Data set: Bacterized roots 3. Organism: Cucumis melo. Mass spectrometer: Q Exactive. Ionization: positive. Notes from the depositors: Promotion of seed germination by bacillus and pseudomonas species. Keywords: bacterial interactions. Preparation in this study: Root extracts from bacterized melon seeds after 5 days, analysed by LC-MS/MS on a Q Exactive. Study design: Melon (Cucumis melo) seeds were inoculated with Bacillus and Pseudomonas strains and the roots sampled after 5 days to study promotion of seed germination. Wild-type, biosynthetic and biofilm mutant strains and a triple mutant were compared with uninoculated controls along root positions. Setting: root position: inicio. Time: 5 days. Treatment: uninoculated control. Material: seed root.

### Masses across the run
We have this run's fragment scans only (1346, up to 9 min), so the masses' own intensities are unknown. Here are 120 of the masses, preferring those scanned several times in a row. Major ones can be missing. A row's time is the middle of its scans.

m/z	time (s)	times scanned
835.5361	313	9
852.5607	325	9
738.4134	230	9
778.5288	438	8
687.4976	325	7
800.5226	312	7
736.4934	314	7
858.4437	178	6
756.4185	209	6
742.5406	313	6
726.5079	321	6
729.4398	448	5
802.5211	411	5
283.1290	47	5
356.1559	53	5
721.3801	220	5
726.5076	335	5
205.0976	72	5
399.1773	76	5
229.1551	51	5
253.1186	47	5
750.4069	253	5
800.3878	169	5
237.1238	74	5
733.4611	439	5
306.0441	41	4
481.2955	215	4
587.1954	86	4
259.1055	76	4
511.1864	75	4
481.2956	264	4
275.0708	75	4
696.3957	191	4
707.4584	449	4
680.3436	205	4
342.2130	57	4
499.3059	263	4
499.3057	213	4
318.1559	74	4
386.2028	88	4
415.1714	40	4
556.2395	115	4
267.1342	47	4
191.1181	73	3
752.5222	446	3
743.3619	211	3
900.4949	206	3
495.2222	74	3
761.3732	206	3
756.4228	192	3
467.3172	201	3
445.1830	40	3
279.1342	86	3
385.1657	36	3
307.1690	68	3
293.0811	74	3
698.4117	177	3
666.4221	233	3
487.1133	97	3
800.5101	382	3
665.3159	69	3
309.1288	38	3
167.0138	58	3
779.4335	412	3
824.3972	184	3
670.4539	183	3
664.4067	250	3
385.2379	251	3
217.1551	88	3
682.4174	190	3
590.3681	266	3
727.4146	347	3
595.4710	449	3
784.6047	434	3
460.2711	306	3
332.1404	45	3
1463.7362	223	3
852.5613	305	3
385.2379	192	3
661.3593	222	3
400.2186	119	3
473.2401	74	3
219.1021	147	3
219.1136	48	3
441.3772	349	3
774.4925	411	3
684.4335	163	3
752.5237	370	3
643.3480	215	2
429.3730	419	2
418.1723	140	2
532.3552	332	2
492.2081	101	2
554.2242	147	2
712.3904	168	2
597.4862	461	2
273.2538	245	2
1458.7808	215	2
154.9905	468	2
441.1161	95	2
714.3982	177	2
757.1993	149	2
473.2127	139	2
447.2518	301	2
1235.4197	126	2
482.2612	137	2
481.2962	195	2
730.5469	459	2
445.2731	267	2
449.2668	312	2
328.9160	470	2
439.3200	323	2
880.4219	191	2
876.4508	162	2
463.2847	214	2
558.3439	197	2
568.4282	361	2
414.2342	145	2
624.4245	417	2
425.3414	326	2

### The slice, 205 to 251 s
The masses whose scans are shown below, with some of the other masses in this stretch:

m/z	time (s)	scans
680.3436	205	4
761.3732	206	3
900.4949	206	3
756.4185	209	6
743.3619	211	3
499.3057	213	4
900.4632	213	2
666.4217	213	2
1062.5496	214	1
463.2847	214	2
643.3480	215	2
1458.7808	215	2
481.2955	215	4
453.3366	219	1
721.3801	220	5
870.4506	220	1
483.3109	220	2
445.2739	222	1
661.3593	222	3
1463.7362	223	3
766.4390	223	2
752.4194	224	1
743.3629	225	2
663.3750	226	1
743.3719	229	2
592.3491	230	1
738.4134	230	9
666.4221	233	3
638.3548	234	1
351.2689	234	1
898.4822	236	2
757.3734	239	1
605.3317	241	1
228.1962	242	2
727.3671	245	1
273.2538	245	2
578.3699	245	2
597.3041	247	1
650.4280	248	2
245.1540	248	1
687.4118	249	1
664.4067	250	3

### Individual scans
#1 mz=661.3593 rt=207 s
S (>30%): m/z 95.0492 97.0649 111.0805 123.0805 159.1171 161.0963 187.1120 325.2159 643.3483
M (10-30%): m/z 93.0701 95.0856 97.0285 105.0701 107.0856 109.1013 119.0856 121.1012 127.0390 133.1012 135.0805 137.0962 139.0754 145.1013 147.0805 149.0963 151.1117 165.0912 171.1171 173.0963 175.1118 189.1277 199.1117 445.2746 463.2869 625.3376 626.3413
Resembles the [M+H-H2O]+ spectrum of 3-Epi-Isocucurbitacin D (CC(C)(O)C=CC(=O)C(C)(O)C1C(O)CC2(C)C3CC=C4C(CC(=O)C(O)C4(C)C)C3(C)C(=O)CC12C, m/z 499.3054); the precursor differs by +C6H10O5. (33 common, 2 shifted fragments) That gives C36H53O11+. Most simply a hexose added (glycoside), position undetermined. Treat the relationship as a lead only.
Peak assignments: 93.0701 C7H9+ | 95.0492 C6H7O+ | 95.0856 C7H11+ | 97.0649 C6H9O+ | 105.0701 C8H9+ | 107.0856 C8H11+ | 109.1013 C8H13+ | 111.0805 C7H11O+ | 119.0856 C9H11+ | 123.0805 C8H11O+ | 133.1012 C10H13+ | 135.0805 C9H11O+ | 137.0962 C9H13O+ | 139.0754 C8H11O2+ | 145.1013 C11H13+ | 149.0963 C10H13O+ | 159.1171 C12H15+ | 161.0963 C11H13O+ | 165.0912 C10H13O2+ | 171.1171 C13H15+ | 173.0963 C12H13O+ | 175.1118 C12H15O+ | 187.1120 C13H15O+ | 189.1277 C13H17O+ | 325.2159 C22H29O2+ | 463.2869 C30H39O4+ | 625.3376 C36H49O9+ | 643.3483 C36H51O10+

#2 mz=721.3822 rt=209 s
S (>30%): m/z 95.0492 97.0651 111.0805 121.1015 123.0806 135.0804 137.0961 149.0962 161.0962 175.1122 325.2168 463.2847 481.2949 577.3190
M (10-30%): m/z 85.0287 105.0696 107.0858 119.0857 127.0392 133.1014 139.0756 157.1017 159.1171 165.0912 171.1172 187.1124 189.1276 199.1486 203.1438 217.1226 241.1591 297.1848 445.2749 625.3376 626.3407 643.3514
[M+H]+ of C38H56O13. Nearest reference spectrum Cucurbitacin B 2-O-beta-D-glucoside, CC(=O)OC(C)(C)C=CC(=O)C(C)(O)C1C(O)CC2(C)C3CC=C4C(CC(OC5OC(CO)C(O)C(O)C5O)C(=O)C4(C)C)C3(C)C(=O)CC12C; the fit is partial, so an isomer is as likely.
Peak assignments: 95.0492 C6H7O+ | 97.0651 C6H9O+ | 105.0696 C8H9+ | 107.0858 C8H11+ | 111.0805 C7H11O+ | 119.0857 C9H11+ | 123.0806 C8H11O+ | 133.1014 C10H13+ | 135.0804 C9H11O+ | 137.0961 C9H13O+ | 139.0756 C8H11O2+ | 149.0962 C10H13O+ | 157.1017 C12H13+ | 159.1171 C12H15+ | 161.0962 C11H13O+ | 165.0912 C10H13O2+ | 171.1172 C13H15+ | 175.1122 C12H15O+ | 187.1124 C13H15O+ | 189.1276 C13H17O+ | 241.1591 C17H21O+ | 325.2168 C22H29O2+ | 463.2847 C30H39O4+ | 481.2949 C30H41O5+

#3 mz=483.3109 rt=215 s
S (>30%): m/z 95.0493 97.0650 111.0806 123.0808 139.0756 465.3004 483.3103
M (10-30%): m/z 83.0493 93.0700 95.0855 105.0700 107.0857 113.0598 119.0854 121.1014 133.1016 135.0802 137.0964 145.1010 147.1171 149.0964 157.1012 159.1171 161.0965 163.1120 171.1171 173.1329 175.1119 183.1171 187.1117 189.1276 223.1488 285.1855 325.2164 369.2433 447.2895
Level 3: related to the [M+H-H2O]+ ion of Cucurbitacin D, CC(C)(O)C=CC(=O)C(C)(O)C1C(O)CC2(C)C3CC=C4C(CC(O)C(=O)C4(C)C)C3(C)C(=O)CC12C, with -O (-15.9949 Da). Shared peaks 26, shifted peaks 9. Ion formula C30H43O5+. Treat the relationship as a lead only.
Peak assignments: 83.0493 C5H7O+ | 93.0700 C7H9+ | 95.0493 C6H7O+ | 95.0855 C7H11+ | 97.0650 C6H9O+ | 105.0700 C8H9+ | 107.0857 C8H11+ | 111.0806 C7H11O+ | 113.0598 C6H9O2+ | 119.0854 C9H11+ | 123.0808 C8H11O+ | 133.1016 C10H13+ | 135.0802 C9H11O+ | 137.0964 C9H13O+ | 139.0756 C8H11O2+ | 145.1010 C11H13+ | 147.1171 C11H15+ | 149.0964 C10H13O+ | 157.1012 C12H13+ | 159.1171 C12H15+ | 161.0965 C11H13O+ | 171.1171 C13H15+ | 173.1329 C13H17+ | 175.1119 C12H15O+ | 183.1171 C14H15+ | 187.1117 C13H15O+ | 189.1276 C13H17O+ | 223.1488 C17H19+ | 325.2164 C22H29O2+ | 447.2895 C30H39O3+ | 465.3004 C30H41O4+ | 483.3103 C30H43O5+ (precursor)

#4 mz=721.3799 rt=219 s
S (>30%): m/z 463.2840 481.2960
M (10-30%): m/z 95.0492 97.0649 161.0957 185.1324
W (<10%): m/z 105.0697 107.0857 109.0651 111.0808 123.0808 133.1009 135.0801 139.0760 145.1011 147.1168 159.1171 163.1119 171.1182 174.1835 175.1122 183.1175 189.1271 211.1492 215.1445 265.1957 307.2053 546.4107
[M+H]+ of C38H56O13. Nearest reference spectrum Cucurbitacin B 2-O-beta-D-glucoside, CC(=O)OC(C)(C)C=CC(=O)C(C)(O)C1C(O)CC2(C)C3CC=C4C(CC(OC5OC(CO)C(O)C(O)C5O)C(=O)C4(C)C)C3(C)C(=O)CC12C; the fit is partial, so an isomer is as likely. (Steroids and steroid derivatives).
Peak assignments: 95.0492 C6H7O+ | 97.0649 C6H9O+ | 105.0697 C8H9+ | 107.0857 C8H11+ | 111.0808 C7H11O+ | 123.0808 C8H11O+ | 133.1009 C10H13+ | 135.0801 C9H11O+ | 139.0760 C8H11O2+ | 145.1011 C11H13+ | 147.1168 C11H15+ | 159.1171 C12H15+ | 161.0957 C11H13O+ | 163.1119 C11H15O+ | 175.1122 C12H15O+ | 185.1324 C14H17+ | 189.1271 C13H17O+ | 265.1957 C20H25+ | 307.2053 C22H27O+ | 463.2840 C30H39O4+ | 481.2960 C30H41O5+

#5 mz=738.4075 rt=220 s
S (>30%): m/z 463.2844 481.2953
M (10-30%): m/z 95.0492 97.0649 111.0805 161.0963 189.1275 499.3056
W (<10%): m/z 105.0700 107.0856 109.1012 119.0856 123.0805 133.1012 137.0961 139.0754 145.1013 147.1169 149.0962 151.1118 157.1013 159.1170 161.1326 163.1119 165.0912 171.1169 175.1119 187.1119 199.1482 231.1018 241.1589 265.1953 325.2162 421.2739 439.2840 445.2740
[M+NH4]+ of Cucurbitacin B 2-O-beta-D-glucoside (C38H56O13); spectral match. CC(=O)OC(C)(C)C=CC(=O)C(C)(O)C1C(O)CC2(C)C3CC=C4C(CC(OC5OC(CO)C(O)C(O)C5O)C(=O)C4(C)C)C3(C)C(=O)CC12C No standard was run, so an isomer is possible.
Peak assignments: 95.0492 C6H7O+ | 97.0649 C6H9O+ | 107.0856 C8H11+ | 109.1012 C8H13+ | 111.0805 C7H11O+ | 119.0856 C9H11+ | 123.0805 C8H11O+ | 133.1012 C10H13+ | 137.0961 C9H13O+ | 139.0754 C8H11O2+ | 145.1013 C11H13+ | 147.1169 C11H15+ | 149.0962 C10H13O+ | 151.1118 C10H15O+ | 157.1013 C12H13+ | 159.1170 C12H15+ | 161.0963 C11H13O+ | 161.1326 C12H17+ | 163.1119 C11H15O+ | 165.0912 C10H13O2+ | 171.1169 C13H15+ | 175.1119 C12H15O+ | 187.1119 C13H15O+ | 189.1275 C13H17O+ | 199.1482 C15H19+ | 231.1018 C14H15O3+ | 241.1589 C17H21O+ | 265.1953 C20H25+ | 325.2162 C22H29O2+ | 421.2739 C28H37O3+ | 481.2953 C30H41O5+

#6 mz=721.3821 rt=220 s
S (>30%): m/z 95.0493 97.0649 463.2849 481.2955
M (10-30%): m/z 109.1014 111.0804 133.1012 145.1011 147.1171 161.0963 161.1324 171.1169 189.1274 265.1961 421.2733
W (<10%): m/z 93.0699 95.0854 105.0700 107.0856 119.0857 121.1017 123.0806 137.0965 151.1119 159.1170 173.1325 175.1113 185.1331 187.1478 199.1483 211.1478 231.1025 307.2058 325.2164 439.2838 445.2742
Cucurbitacin B 2-O-beta-D-glucoside, C38H56O13, [M+H]+, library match (level 2). SMILES C(=CC(=O)C(C)(O)C1C(O)CC2(C)C3CC=C4C(CC(OC5OC(CO)C(O)C(O)C5O)C(=O)C4(C)C)C3(C)C(=O)CC12C)C(C)(C)OC(C)=O A positional isomer or stereoisomer could give the same spectrum. Compound class: Lipids and lipid-like molecules / Steroids and steroid derivatives.
Peak assignments: 93.0699 C7H9+ | 95.0493 C6H7O+ | 95.0854 C7H11+ | 97.0649 C6H9O+ | 105.0700 C8H9+ | 107.0856 C8H11+ | 109.1014 C8H13+ | 111.0804 C7H11O+ | 119.0857 C9H11+ | 123.0806 C8H11O+ | 133.1012 C10H13+ | 137.0965 C9H13O+ | 145.1011 C11H13+ | 147.1171 C11H15+ | 151.1119 C10H15O+ | 159.1170 C12H15+ | 161.0963 C11H13O+ | 161.1324 C12H17+ | 171.1169 C13H15+ | 175.1113 C12H15O+ | 185.1331 C14H17+ | 189.1274 C13H17O+ | 231.1025 C14H15O3+ | 265.1961 C20H25+ | 307.2058 C22H27O+ | 325.2164 C22H29O2+ | 421.2733 C28H37O3+ | 463.2849 C30H39O4+ | 481.2955 C30H41O5+

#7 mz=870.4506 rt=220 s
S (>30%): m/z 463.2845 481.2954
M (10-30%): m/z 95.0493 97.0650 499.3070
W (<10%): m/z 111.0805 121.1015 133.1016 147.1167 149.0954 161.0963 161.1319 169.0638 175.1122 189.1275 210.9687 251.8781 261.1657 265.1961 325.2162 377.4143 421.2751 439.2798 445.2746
C43H68NO17+; most likely C43H64O17 as [M+NH4]+. No structure assigned.
Peak assignments: 95.0493 C6H7O+ | 97.0650 C6H9O+ | 111.0805 C7H11O+ | 147.1167 C11H15+ | 161.0963 C11H13O+ | 175.1122 C12H15O+ | 189.1275 C13H17O+ | 265.1961 C20H25+ | 325.2162 C22H29O2+ | 377.4143 C27H53+ | 421.2751 C28H37O3+ | 445.2746 C30H37O3+ | 463.2845 C30H39O4+ | 481.2954 C30H41O5+ | 499.3070 C30H43O6+

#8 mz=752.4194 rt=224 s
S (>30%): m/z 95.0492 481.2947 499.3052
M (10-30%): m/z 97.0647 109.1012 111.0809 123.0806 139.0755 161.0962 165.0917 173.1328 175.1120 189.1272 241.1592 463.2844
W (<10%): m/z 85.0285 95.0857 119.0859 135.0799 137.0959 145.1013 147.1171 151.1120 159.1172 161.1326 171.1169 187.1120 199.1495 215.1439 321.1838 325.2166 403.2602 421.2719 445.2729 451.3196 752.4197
C39H62NO13+; most likely C39H58O13 as [M+NH4]+. No structure assigned.
Peak assignments: 85.0285 C4H5O2+ | 95.0492 C6H7O+ | 95.0857 C7H11+ | 97.0647 C6H9O+ | 109.1012 C8H13+ | 111.0809 C7H11O+ | 119.0859 C9H11+ | 123.0806 C8H11O+ | 135.0799 C9H11O+ | 137.0959 C9H13O+ | 139.0755 C8H11O2+ | 145.1013 C11H13+ | 147.1171 C11H15+ | 151.1120 C10H15O+ | 159.1172 C12H15+ | 161.0962 C11H13O+ | 161.1326 C12H17+ | 165.0917 C10H13O2+ | 171.1169 C13H15+ | 173.1328 C13H17+ | 175.1120 C12H15O+ | 187.1120 C13H15O+ | 189.1272 C13H17O+ | 215.1439 C15H19O+ | 241.1592 C17H21O+ | 325.2166 C22H29O2+ | 451.3196 C30H43O3+ | 481.2947 C30H41O5+ | 499.3052 C30H43O6+ | 752.4197 C39H62NO13+ (precursor)

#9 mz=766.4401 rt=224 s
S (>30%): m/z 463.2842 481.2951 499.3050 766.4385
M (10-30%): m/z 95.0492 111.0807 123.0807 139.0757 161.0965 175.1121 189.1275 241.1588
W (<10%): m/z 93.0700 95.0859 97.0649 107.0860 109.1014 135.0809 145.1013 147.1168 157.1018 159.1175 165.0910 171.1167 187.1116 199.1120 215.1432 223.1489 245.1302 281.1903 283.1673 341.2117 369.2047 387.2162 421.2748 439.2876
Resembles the [M+NH4]+ spectrum of Cucurbitacin B 2-O-beta-D-glucoside (CC(=O)OC(C)(C)C=CC(=O)C(C)(O)C1C(O)CC2(C)C3CC=C4C(CC(OC5OC(CO)C(O)C(O)C5O)C(=O)C4(C)C)C3(C)C(=O)CC12C, m/z 738.4059); the precursor differs by +C2H4. 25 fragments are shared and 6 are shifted. That gives C40H60O13 ([M+NH4]+). The formula is firmer than the structure.
Peak assignments: 93.0700 C7H9+ | 95.0492 C6H7O+ | 95.0859 C7H11+ | 97.0649 C6H9O+ | 107.0860 C8H11+ | 109.1014 C8H13+ | 111.0807 C7H11O+ | 123.0807 C8H11O+ | 135.0809 C9H11O+ | 139.0757 C8H11O2+ | 145.1013 C11H13+ | 147.1168 C11H15+ | 157.1018 C12H13+ | 159.1175 C12H15+ | 161.0965 C11H13O+ | 171.1167 C13H15+ | 175.1121 C12H15O+ | 187.1116 C13H15O+ | 189.1275 C13H17O+ | 199.1120 C14H15O+ | 215.1432 C15H19O+ | 223.1489 C17H19+ | 241.1588 C17H21O+ | 421.2748 C28H37O3+ | 481.2951 C30H41O5+ | 499.3050 C30H43O6+ | 766.4385 C40H64NO13+ (precursor)

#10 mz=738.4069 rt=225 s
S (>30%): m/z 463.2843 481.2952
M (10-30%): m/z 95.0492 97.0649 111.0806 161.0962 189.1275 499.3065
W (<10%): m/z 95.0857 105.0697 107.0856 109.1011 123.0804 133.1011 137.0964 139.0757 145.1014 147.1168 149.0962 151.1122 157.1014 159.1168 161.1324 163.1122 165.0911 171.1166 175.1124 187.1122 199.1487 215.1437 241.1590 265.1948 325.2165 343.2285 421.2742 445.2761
Putatively Cucurbitacin B 2-O-beta-D-glucoside (C38H56O13, [M+NH4]+): CC12C(=O)CC3(C)C(C(C)(O)C(=O)C=CC(C)(C)OC(C)=O)C(O)CC3(C)C1CC=C1C2CC(OC2OC(CO)C(O)C(O)C2O)C(=O)C1(C)C Stereochemistry is not determined. Belongs to Steroids and steroid derivatives.
Peak assignments: 95.0492 C6H7O+ | 95.0857 C7H11+ | 97.0649 C6H9O+ | 107.0856 C8H11+ | 109.1011 C8H13+ | 111.0806 C7H11O+ | 123.0804 C8H11O+ | 133.1011 C10H13+ | 137.0964 C9H13O+ | 139.0757 C8H11O2+ | 145.1014 C11H13+ | 147.1168 C11H15+ | 149.0962 C10H13O+ | 151.1122 C10H15O+ | 157.1014 C12H13+ | 159.1168 C12H15+ | 161.0962 C11H13O+ | 161.1324 C12H17+ | 163.1122 C11H15O+ | 165.0911 C10H13O2+ | 171.1166 C13H15+ | 175.1124 C12H15O+ | 187.1122 C13H15O+ | 189.1275 C13H17O+ | 199.1487 C15H19+ | 215.1437 C15H19O+ | 241.1590 C17H21O+ | 265.1948 C20H25+ | 325.2165 C22H29O2+ | 421.2742 C28H37O3+ | 481.2952 C30H41O5+

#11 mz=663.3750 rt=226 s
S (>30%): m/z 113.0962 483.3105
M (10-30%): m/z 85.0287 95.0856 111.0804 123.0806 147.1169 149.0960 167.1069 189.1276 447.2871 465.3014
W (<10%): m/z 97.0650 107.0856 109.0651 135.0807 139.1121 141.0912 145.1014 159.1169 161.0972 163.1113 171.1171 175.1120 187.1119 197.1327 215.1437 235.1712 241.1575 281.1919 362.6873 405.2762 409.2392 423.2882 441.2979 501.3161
The ion is C36H55O11+. Class: Steroids and steroid derivatives.
Peak assignments: 85.0287 C4H5O2+ | 95.0856 C7H11+ | 107.0856 C8H11+ | 109.0651 C7H9O+ | 111.0804 C7H11O+ | 113.0962 C7H13O+ | 123.0806 C8H11O+ | 139.1121 C9H15O+ | 141.0912 C8H13O2+ | 145.1014 C11H13+ | 147.1169 C11H15+ | 149.0960 C10H13O+ | 159.1169 C12H15+ | 163.1113 C11H15O+ | 167.1069 C10H15O2+ | 171.1171 C13H15+ | 175.1120 C12H15O+ | 187.1119 C13H15O+ | 189.1276 C13H17O+ | 197.1327 C15H17+ | 423.2882 C28H39O3+ | 465.3014 C30H41O4+ | 483.3105 C30H43O5+

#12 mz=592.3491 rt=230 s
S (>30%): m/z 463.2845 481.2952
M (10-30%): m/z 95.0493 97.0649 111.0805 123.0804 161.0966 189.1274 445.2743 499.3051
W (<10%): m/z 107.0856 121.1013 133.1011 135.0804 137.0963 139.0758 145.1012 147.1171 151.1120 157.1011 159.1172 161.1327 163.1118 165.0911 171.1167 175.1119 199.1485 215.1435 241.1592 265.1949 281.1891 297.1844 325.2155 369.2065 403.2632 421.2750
C32H50NO9+; most likely C32H46O9 as [M+NH4]+. No structure assigned. Class: Steroids and steroid derivatives.
Chance of each structure for C32H46O9 [M+NH4]+: 0.06 Cucurbitacin A, CC(=O)OC(C)(C)C=CC(=O)C(C)(O)C1C(O)CC2(C)C3CC=C4C(CC(O)C(=O)C4(C)C)C3(CO)C(=O)CC12C | 0.04 CC(C)(C=CC(=O)C(C)(O)C1C(O)CC2(C)C3CC=C4C(CC(O)C(=O)C4(C)C)C3(C)C(=O)CC12C)OC(=O)CO (in silico) | 0.90 none of these
Peak assignments: 95.0493 C6H7O+ | 97.0649 C6H9O+ | 107.0856 C8H11+ | 111.0805 C7H11O+ | 123.0804 C8H11O+ | 133.1011 C10H13+ | 135.0804 C9H11O+ | 137.0963 C9H13O+ | 139.0758 C8H11O2+ | 145.1012 C11H13+ | 147.1171 C11H15+ | 151.1120 C10H15O+ | 157.1011 C12H13+ | 159.1172 C12H15+ | 161.0966 C11H13O+ | 161.1327 C12H17+ | 163.1118 C11H15O+ | 165.0911 C10H13O2+ | 171.1167 C13H15+ | 175.1119 C12H15O+ | 189.1274 C13H17O+ | 199.1485 C15H19+ | 215.1435 C15H19O+ | 241.1592 C17H21O+ | 265.1949 C20H25+ | 297.1844 C20H25O2+ | 325.2155 C22H29O2+ | 369.2065 C23H29O4+ | 445.2743 C30H37O3+ | 463.2845 C30H39O4+ | 481.2952 C30H41O5+ | 499.3051 C30H43O6+

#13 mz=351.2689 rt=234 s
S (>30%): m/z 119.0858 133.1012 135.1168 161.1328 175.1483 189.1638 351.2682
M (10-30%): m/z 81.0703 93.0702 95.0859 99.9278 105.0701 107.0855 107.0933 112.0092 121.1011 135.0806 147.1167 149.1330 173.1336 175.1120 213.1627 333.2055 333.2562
The ion is C25H35O+.
Peak assignments: 81.0703 C6H9+ | 93.0702 C7H9+ | 95.0859 C7H11+ | 105.0701 C8H9+ | 107.0855 C8H11+ | 119.0858 C9H11+ | 133.1012 C10H13+ | 135.0806 C9H11O+ | 135.1168 C10H15+ | 147.1167 C11H15+ | 149.1330 C11H17+ | 161.1328 C12H17+ | 173.1336 C13H17+ | 175.1120 C12H15O+ | 175.1483 C13H19+ | 189.1638 C14H21+ | 351.2682 C25H35O+ (precursor)

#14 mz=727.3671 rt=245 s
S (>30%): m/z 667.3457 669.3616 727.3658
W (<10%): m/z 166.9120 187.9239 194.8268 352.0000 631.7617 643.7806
The ion is C38H56NaO12+.
Chance of each structure for C38H56O12 [M+Na]+: 0.22 CC(=O)OC1CC23CC24CCC(OC2OC(CO)C(O)C(O)C2O)C(C)(C)C4CC=C3C2(C)CC3(O)OC(C(=O)C4OC4(C)C)C(C)C3C12C | 0.04 CC(=O)OC1CC23CC24CCC(OC2OC(C(O)CO)C(O)C2O)C(C)(C)C4CC=C3C2(C)C1(C)CC1C(C)C(C(=O)C3OC3(C)C)OC12O | 0.74 none of these
Peak assignments: 667.3457 C36H52NaO10+ | 727.3658 C38H56NaO12+ (precursor)

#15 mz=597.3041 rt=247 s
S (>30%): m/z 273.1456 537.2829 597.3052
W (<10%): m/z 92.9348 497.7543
C32H46NaO9+; most likely C32H46O9 as [M+Na]+. No structure assigned.
Chance of each structure for C32H46O9 [M+Na]+: 0.41 Cucurbitacin A, CC(=O)OC(C)(C)C=CC(=O)C(C)(O)C1C(O)CC2(C)C3CC=C4C(CC(O)C(=O)C4(C)C)C3(CO)C(=O)CC12C | 0.06 7beta-hydroxycucurbitacin B, CC(=O)OC(C)(C)C=CC(=O)C(C)(O)C1C(O)CC2(C)C3C(O)C=C4C(CC(O)C(=O)C4(C)C)C3(C)C(=O)CC12C | 0.04 CC(=O)OC(C)(C)C=CC(=O)C(C)(O)C1C(O)CC2(C)C3CC=C4C(CC(=O)C(O)C4(C)C)C3(CO)C(=O)CC12C | 0.04 CC(=O)OC(C)(C)C=CC(=O)C(C)(O)C1C(O)CC2(C)C3C(O)C=C4C(CC(=O)C(O)C4(C)C)C3(C)C(=O)CC12C | 0.45 none of these
Peak assignments: 273.1456 C15H22NaO3+ | 537.2829 C30H42NaO7+ | 597.3052 C32H46NaO9+ (precursor)

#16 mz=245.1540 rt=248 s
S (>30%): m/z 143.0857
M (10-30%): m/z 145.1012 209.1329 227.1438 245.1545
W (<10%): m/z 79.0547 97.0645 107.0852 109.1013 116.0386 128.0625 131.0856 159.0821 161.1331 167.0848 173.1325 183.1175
The ion is C16H21O2+.
Peak assignments: 131.0856 C10H11+ | 143.0857 C11H11+ | 145.1012 C11H13+ | 209.1329 C16H17+ | 227.1438 C16H19O+ | 245.1545 C16H21O2+ (precursor)

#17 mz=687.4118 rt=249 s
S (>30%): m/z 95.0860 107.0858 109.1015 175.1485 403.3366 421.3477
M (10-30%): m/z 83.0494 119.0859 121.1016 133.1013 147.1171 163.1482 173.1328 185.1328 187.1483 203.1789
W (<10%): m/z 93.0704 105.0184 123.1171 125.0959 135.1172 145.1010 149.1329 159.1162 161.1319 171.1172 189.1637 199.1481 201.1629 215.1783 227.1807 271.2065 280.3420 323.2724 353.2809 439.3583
The ion is C39H59O10+.
Peak assignments: 83.0494 C5H7O+ | 93.0704 C7H9+ | 95.0860 C7H11+ | 105.0184 C3H5O4+ | 107.0858 C8H11+ | 109.1015 C8H13+ | 119.0859 C9H11+ | 123.1171 C9H15+ | 125.0959 C8H13O+ | 133.1013 C10H13+ | 135.1172 C10H15+ | 145.1010 C11H13+ | 147.1171 C11H15+ | 149.1329 C11H17+ | 159.1162 C12H15+ | 161.1319 C12H17+ | 163.1482 C12H19+ | 171.1172 C13H15+ | 173.1328 C13H17+ | 175.1485 C13H19+ | 185.1328 C14H17+ | 187.1483 C14H19+ | 189.1637 C14H21+ | 199.1481 C15H19+ | 203.1789 C15H23+ | 227.1807 C17H23+ | 271.2065 C19H27O+ | 323.2724 C24H35+ | 403.3366 C30H43+ | 421.3477 C30H45O+ | 439.3583 C30H47O2+

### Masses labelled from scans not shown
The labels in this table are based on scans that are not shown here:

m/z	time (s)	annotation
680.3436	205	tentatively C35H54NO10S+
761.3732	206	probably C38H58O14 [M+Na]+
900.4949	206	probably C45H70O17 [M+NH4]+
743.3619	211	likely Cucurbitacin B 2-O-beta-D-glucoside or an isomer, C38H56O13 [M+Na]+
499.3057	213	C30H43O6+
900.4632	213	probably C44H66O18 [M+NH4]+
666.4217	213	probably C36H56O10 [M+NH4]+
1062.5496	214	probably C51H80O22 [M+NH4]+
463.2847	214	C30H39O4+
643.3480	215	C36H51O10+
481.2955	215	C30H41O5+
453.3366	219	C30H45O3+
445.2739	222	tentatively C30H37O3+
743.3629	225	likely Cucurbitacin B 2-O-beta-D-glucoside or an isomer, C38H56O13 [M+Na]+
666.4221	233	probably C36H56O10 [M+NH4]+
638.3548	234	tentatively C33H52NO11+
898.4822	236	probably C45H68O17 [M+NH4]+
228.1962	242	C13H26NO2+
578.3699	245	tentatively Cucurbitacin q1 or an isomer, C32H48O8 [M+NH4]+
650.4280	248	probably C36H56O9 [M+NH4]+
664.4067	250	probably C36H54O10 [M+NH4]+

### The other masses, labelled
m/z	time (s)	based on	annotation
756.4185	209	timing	probably [M+NH4]+ of the molecule that gives 761.3732 (C38H58O14)
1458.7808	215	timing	probably [2M+NH4]+ of the molecule that gives 721.3801 (putatively Cucurbitacin B 2-O-beta-D-glucoside or an isomer)
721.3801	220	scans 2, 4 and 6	putatively Cucurbitacin B 2-O-beta-D-glucoside or an isomer, C38H56O13 [M+H]+
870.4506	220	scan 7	probably C43H64O17 [M+NH4]+
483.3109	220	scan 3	C30H43O5+
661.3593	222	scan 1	C36H53O11+
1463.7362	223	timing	probably [2M+Na]+ of the molecule that gives 721.3801 (putatively Cucurbitacin B 2-O-beta-D-glucoside or an isomer)
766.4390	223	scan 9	probably C40H60O13 [M+NH4]+
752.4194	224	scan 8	probably C39H58O13 [M+NH4]+
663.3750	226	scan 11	C36H55O11+
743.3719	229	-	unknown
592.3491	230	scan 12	probably C32H46O9 [M+NH4]+
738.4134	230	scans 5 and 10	putatively Cucurbitacin B 2-O-beta-D-glucoside or an isomer, C38H56O13 [M+NH4]+
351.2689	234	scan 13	C25H35O+
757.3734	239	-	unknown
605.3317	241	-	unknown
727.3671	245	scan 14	C38H56NaO12+
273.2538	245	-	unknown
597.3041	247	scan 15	probably C32H46O9 [M+Na]+
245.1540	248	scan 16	C16H21O2+
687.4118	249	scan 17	C39H59O10+

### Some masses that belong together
- At 206 s, 2 masses probably come from one molecule, C38H58O14: 761.3732 [M+Na]+ and 756.4185 [M+NH4]+.
- At 220 s, 3 masses probably come from one molecule, putatively Cucurbitacin B 2-O-beta-D-glucoside or an isomer (C38H56O13): 721.3801 [M+H]+, 1463.7362 [2M+Na]+ and 1458.7808 [2M+NH4]+.